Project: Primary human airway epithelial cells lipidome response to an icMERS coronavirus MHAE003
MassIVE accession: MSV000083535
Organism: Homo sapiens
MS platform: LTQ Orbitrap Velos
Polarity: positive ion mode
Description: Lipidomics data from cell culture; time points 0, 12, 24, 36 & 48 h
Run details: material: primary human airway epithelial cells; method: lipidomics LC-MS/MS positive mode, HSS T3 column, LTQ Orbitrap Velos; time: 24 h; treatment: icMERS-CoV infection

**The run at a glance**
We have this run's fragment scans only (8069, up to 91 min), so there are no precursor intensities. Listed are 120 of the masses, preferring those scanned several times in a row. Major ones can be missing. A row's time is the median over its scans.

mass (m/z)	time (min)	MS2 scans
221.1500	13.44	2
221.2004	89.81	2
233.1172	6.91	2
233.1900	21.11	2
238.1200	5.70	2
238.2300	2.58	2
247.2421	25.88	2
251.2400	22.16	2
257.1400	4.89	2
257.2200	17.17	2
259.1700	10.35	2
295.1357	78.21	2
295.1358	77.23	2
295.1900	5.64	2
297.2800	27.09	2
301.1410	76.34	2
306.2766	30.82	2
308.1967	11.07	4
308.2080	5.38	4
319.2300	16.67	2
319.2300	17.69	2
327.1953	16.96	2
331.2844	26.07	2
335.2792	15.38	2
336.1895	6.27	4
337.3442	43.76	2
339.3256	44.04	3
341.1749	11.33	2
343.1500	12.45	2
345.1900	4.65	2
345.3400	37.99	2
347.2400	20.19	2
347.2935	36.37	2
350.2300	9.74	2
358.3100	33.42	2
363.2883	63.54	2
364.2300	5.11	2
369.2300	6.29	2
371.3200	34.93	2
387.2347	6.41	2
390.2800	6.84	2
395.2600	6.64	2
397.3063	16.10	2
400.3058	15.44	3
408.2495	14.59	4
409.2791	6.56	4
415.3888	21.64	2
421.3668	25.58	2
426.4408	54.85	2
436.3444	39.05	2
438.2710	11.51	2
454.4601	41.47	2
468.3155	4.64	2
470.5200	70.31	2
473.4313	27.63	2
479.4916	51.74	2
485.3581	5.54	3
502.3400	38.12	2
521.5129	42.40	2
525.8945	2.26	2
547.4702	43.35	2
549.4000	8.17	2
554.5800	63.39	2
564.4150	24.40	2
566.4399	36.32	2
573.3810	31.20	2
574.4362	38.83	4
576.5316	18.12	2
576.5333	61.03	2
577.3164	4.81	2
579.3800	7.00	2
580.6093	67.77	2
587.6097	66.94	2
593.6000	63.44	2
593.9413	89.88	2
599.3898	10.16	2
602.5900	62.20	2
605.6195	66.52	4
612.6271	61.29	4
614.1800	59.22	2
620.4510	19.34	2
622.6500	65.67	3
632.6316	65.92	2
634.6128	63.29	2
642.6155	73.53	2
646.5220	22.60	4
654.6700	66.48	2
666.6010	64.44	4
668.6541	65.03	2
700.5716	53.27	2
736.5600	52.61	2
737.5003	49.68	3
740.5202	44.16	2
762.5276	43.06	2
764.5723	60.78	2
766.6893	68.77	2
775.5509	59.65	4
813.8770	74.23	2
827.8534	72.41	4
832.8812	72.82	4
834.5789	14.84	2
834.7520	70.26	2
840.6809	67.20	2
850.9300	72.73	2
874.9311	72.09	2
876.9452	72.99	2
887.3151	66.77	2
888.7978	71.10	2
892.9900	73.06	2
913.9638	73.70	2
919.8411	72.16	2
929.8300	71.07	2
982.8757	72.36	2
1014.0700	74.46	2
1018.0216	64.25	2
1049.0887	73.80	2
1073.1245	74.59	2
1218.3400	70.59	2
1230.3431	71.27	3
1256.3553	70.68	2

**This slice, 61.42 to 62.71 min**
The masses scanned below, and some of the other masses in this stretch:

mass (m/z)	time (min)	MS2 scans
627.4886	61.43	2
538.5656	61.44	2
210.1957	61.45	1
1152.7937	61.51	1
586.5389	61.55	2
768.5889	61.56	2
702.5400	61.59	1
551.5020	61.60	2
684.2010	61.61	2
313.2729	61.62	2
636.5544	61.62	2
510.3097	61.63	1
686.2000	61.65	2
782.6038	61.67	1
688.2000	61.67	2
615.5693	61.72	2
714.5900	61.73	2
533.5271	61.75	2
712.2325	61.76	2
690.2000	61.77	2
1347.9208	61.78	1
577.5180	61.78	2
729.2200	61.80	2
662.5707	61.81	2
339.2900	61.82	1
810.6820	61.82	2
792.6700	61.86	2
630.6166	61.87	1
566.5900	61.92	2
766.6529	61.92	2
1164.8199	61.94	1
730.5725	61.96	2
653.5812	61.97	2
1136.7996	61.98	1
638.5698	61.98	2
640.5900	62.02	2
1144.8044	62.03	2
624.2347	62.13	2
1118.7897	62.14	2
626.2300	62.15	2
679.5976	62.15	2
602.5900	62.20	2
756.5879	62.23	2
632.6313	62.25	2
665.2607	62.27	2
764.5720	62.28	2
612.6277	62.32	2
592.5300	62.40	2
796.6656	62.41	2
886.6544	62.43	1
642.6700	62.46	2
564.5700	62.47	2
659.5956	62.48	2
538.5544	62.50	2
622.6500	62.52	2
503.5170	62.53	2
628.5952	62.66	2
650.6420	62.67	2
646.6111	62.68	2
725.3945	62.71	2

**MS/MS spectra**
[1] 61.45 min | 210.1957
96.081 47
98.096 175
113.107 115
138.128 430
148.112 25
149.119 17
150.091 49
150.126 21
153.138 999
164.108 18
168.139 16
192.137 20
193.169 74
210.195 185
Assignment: C12H24N3+; most likely C12H23N3 as [M+H]+. No structure assigned. (p = 0.85).
Annotated peaks: 210.195 C12H24N3+ precursor; 193.169 C12H21N2+; 153.138 C9H17N2+; 138.128 C9H16N+; 113.107 C6H13N2+; 98.096 C6H12N+; 96.081 C6H10N+

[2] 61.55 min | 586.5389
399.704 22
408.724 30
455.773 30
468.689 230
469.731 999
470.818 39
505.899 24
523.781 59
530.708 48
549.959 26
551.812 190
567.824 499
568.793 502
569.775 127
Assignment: Ion formula probably C35H72NO5+. This scan alone may not settle the call. Much of the strong signal is not assigned to this ion.

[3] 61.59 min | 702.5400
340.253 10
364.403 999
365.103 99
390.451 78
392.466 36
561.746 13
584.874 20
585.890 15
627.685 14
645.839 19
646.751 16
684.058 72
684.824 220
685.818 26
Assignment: Composition C39H77NO7P+; not identified further. This scan alone may not settle the call.

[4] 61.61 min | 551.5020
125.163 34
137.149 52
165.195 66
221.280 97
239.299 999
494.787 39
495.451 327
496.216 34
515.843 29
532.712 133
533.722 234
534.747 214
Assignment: Ion formula probably C35H67O4+. This scan alone may not settle the call.

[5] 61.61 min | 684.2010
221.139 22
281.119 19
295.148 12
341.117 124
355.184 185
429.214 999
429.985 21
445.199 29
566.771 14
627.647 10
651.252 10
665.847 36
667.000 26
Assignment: Likely siloxane background ion. This scan alone may not settle the call. (p = 0.93)

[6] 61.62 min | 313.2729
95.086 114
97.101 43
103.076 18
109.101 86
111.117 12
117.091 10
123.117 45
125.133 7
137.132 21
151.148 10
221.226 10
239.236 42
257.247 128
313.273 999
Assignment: Composition C19H37O3+; not identified further. (p = 1.00).
Annotated peaks: 313.273 C19H37O3+ precursor; 257.247 C16H33O2+; 239.236 C16H31O+; 221.226 C16H29+; 151.148 C11H19+; 137.132 C10H17+; 125.133 C9H17+; 123.117 C9H15+; 117.091 C6H13O2+; 111.117 C8H15+; 109.101 C8H13+; 103.076 C5H11O2+; 97.101 C7H13+; 95.086 C7H11+

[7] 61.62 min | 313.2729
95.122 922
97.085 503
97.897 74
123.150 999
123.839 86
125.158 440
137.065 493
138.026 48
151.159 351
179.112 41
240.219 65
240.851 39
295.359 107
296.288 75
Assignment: Composition C19H37O3+; not identified further. This scan alone may not settle the call. Much of the strong signal is not assigned to this ion.

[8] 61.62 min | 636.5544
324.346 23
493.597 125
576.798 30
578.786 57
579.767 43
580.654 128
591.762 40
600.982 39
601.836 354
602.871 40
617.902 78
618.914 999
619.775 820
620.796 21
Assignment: Ion formula probably C39H74NO5+. This scan alone may not settle the call.

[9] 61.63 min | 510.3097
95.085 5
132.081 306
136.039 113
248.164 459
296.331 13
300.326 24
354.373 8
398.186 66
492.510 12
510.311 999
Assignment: Likely Cyasorb, CCCCCCCCOc1ccc(-c2nc(-c3ccc(C)cc3C)nc(-c3ccc(C)cc3C)n2)c(O)c1 (C33H39N3O2, [M+H]+). (p = 0.82).
Structure candidates for C33H39N3O2 [M+H]+, most likely first: Cyasorb, CCCCCCCCOc1ccc(-c2nc(-c3ccc(C)cc3C)nc(-c3ccc(C)cc3C)n2)c(O)c1 (82%); CCCCC(CC)COc1ccc(-c2nc(-c3ccc(C)cc3C)nc(-c3ccc(C)cc3C)n2)c(O)c1 (3%); none of these (15%)
Annotated peaks: 510.311 C33H40N3O2+ precursor; 398.186 C25H24N3O2+; 248.164 C15H22NO2+; 136.039 C7H6NO2+; 132.081 C9H10N+

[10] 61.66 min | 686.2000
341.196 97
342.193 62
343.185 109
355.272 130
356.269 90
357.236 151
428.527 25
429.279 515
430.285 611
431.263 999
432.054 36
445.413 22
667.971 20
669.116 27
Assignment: Likely siloxane background ion. This scan alone may not settle the call. (p = 0.93)

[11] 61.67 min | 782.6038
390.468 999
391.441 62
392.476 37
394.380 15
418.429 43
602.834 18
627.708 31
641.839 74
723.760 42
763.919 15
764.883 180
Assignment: Ion formula probably C45H85NO7P+. This scan alone may not settle the call. Much of the strong signal is not assigned to this ion.

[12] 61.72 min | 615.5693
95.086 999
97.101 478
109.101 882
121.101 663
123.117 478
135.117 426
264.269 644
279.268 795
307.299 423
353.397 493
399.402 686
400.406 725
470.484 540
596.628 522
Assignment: Ion formula probably C41H75O3+. (p = 0.51).
Structure candidates for C41H74O3 [M+H]+, most likely first: CCCCCC=CCC=CCCCCCCCCC1(CCCCCCCCC=CCC=CCCCCC)OCC(CCO)O1 (38%); none of these (62%)
Annotated peaks: 470.484 C34H62+•; 400.406 C29H52+•; 307.299 C21H39O+; 279.268 C19H35O+; 135.117 C10H15+; 123.117 C9H15+; 121.101 C9H13+; 109.101 C8H13+; 97.101 C7H13+; 95.086 C7H11+

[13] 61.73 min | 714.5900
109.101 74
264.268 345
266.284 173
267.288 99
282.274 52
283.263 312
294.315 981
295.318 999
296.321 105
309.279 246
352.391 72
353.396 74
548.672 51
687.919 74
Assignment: Lipid: HexCer 18:1;O2/17:0 (C41H79NO8, [M+H]+).
Annotated peaks: 309.279 C20H37O2+; 294.315 C20H40N+; 283.263 C18H35O2+; 266.284 C18H36N+; 264.268 C18H34N+; 109.101 C8H13+

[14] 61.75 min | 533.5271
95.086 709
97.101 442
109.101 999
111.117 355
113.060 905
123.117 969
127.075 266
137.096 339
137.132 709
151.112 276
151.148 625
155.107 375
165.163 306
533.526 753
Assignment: C36H69O2+; most likely C36H68O2 as [M+H]+. No structure assigned. (p = 0.89).
Annotated peaks: 533.526 C36H69O2+ precursor; 165.163 C12H21+; 155.107 C9H15O2+; 151.148 C11H19+; 151.112 C10H15O+; 137.132 C10H17+; 137.096 C9H13O+; 127.075 C7H11O2+; 123.117 C9H15+; 113.060 C6H9O2+; 111.117 C8H15+; 109.101 C8H13+; 97.101 C7H13+; 95.086 C7H11+

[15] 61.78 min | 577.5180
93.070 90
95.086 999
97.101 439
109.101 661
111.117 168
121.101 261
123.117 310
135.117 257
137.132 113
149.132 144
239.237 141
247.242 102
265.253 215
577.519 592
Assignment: Composition C37H69O4+; not identified further. (p = 1.00).
Annotated peaks: 577.519 C37H69O4+ precursor; 265.253 C18H33O+; 247.242 C18H31+; 239.237 C16H31O+; 149.132 C11H17+; 137.132 C10H17+; 135.117 C10H15+; 123.117 C9H15+; 121.101 C9H13+; 111.117 C8H15+; 109.101 C8H13+; 97.101 C7H13+; 95.086 C7H11+; 93.070 C7H9+

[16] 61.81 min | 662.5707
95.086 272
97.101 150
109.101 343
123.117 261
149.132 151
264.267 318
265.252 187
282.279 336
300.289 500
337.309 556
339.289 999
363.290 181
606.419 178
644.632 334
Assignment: Composition C41H76NO5+; not identified further. (p = 1.00).
Annotated peaks: 363.290 C23H39O3+; 339.289 C21H39O3+; 337.309 C22H41O2+; 300.289 C18H38NO2+; 282.279 C18H36NO+; 265.252 C18H33O+; 264.267 C18H34N+; 149.132 C11H17+; 123.117 C9H15+; 109.101 C8H13+; 97.101 C7H13+; 95.086 C7H11+

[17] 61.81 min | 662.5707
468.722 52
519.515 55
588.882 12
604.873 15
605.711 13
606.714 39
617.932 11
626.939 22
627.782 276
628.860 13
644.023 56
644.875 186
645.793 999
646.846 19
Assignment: Composition C41H76NO5+; not identified further. This scan alone may not settle the call. Much of the strong signal is not assigned to this ion.

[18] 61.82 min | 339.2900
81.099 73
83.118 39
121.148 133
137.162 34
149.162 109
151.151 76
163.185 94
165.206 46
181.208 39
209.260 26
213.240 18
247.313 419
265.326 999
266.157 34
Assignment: Composition C21H39O3+; not identified further. This scan alone may not settle the call. Much of the strong signal is not assigned to this ion.

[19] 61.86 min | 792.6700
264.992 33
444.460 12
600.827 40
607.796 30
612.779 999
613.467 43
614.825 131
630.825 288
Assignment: Composition C48H90NO7+; not identified further. This scan alone may not settle the call. Much of the strong signal is not assigned to this ion.

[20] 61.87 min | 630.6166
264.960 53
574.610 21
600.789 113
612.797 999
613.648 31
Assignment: Composition C42H80NO2+; not identified further. This scan alone may not settle the call. Much of the strong signal is not assigned to this ion.

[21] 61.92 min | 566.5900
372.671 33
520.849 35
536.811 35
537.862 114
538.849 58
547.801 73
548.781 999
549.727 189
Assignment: Ion formula probably C37H76NO2+. This scan alone may not settle the call.

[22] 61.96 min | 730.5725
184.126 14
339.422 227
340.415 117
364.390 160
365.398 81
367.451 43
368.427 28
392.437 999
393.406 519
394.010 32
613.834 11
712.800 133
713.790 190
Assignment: Ion formula probably C41H81NO7P+. This scan alone may not settle the call.

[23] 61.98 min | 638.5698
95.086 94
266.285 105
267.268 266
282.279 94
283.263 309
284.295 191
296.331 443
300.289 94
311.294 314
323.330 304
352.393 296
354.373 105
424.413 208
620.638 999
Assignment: Composition C39H76NO5+; not identified further. (p = 0.94).
Annotated peaks: 424.413 C27H54NO2+; 354.373 C23H48NO+; 352.393 C24H50N+; 323.330 C22H43O+; 311.294 C20H39O2+; 300.289 C18H38NO2+; 296.331 C20H42N+; 284.295 C18H38NO+; 283.263 C18H35O2+; 282.279 C18H36NO+; 267.268 C18H35O+; 266.285 C18H36N+; 95.086 C7H11+

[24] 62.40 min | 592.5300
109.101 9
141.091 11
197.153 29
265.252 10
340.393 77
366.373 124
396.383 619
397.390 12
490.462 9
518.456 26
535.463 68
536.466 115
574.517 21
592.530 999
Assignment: Ion formula probably C37H70NO4+. (p = 0.51).
Annotated peaks: 592.530 C37H70NO4+ precursor; 536.466 C33H62NO4+; 518.456 C33H60NO3+; 396.383 C25H50NO2+; 366.373 C24H48NO+; 340.393 C23H50N+; 197.153 C12H21O2+

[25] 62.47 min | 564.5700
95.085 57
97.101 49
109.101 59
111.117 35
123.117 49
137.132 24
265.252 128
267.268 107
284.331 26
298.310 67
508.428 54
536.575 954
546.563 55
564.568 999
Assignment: Composition C37H74NO2+; not identified further. (p = 0.98).
Annotated peaks: 564.568 C37H74NO2+ precursor; 546.563 C37H72NO+; 536.575 C36H74NO+; 298.310 C19H40NO+; 267.268 C18H35O+; 265.252 C18H33O+; 123.117 C9H15+; 109.101 C8H13+; 97.101 C7H13+; 95.085 C7H11+

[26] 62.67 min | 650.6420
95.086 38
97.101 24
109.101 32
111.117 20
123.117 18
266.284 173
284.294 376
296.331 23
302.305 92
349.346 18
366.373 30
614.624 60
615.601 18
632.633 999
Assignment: C42H84NO3+; most likely C42H83NO3 as [M+H]+. No structure assigned. (p = 1.00).
Annotated peaks: 632.633 C42H82NO2+; 614.624 C42H80NO+; 302.305 C18H40NO2+; 284.294 C18H38NO+; 266.284 C18H36N+

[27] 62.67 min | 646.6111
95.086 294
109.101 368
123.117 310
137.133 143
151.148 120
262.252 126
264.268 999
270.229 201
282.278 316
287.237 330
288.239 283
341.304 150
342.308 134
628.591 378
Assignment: Cer 18:1;O2/24:2, C42H79NO3, [M+H]+; ceramide by its class-specific fragments.
Annotated peaks: 341.304 C21H41O3+; 287.237 C20H31O+; 282.278 C18H36NO+; 264.268 C18H34N+; 262.252 C18H32N+; 151.148 C11H19+; 137.133 C10H17+; 123.117 C9H15+; 109.101 C8H13+; 95.086 C7H11+

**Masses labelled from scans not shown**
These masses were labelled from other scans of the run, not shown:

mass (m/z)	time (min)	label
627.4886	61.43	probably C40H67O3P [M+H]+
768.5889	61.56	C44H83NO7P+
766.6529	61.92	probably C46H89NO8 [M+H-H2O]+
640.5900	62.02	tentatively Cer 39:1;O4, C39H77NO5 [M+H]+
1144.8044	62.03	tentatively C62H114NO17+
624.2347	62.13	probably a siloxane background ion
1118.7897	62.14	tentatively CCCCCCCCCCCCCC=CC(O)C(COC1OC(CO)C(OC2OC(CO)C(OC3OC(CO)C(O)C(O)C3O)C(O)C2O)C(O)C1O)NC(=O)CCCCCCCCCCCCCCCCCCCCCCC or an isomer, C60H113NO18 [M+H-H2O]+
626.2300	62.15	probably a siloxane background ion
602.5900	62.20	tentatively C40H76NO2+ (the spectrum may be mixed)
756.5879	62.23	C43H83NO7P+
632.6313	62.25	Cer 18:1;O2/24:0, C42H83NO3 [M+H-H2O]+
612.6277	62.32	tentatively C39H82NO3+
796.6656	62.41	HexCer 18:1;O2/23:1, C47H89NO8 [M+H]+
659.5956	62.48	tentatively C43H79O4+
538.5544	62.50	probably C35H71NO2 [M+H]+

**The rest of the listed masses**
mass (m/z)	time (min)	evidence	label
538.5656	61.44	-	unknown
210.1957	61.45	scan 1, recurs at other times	probably C12H23N3 [M+H]+ (perhaps background, or a peak's tail)
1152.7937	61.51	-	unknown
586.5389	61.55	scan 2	tentatively C35H72NO5+ (the spectrum may be mixed)
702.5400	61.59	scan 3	probably C39H77NO7P+
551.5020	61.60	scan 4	tentatively C35H67O4+
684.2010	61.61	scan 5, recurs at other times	probably a siloxane background ion (perhaps background, or a peak's tail)
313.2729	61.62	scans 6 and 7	C19H37O3+
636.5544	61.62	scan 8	tentatively C39H74NO5+
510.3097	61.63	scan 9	likely Cyasorb, C33H39N3O2 [M+H]+, usually a lab contaminant
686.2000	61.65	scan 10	probably a siloxane background ion
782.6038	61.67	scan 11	tentatively C45H85NO7P+ (the spectrum may be mixed)
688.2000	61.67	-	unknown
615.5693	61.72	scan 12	tentatively C41H75O3+
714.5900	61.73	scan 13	HexCer 18:1;O2/17:0, C41H79NO8 [M+H]+
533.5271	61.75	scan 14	probably C36H68O2 [M+H]+
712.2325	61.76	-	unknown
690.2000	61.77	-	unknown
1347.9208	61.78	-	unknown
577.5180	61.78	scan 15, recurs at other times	C37H69O4+ (perhaps background, or a peak's tail)
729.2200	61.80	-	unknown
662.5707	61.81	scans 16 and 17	C41H76NO5+
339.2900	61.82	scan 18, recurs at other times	probably C21H39O3+ (the spectrum may be mixed) (perhaps background, or a peak's tail)
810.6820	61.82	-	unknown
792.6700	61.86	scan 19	probably C48H90NO7+ (the spectrum may be mixed)
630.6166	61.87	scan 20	probably C42H80NO2+ (the spectrum may be mixed)
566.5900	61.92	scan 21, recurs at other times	tentatively C37H76NO2+ (perhaps background, or a peak's tail)
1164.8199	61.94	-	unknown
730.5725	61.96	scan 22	tentatively C41H81NO7P+
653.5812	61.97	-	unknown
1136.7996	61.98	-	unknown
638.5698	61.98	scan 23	C39H76NO5+
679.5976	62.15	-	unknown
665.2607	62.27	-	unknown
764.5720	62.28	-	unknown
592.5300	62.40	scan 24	tentatively C37H70NO4+
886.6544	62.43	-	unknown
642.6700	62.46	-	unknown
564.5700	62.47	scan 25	C37H74NO2+
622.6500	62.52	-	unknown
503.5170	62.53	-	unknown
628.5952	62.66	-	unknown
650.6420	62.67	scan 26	probably C42H83NO3 [M+H]+
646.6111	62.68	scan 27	Cer 18:1;O2/24:2, C42H79NO3 [M+H]+
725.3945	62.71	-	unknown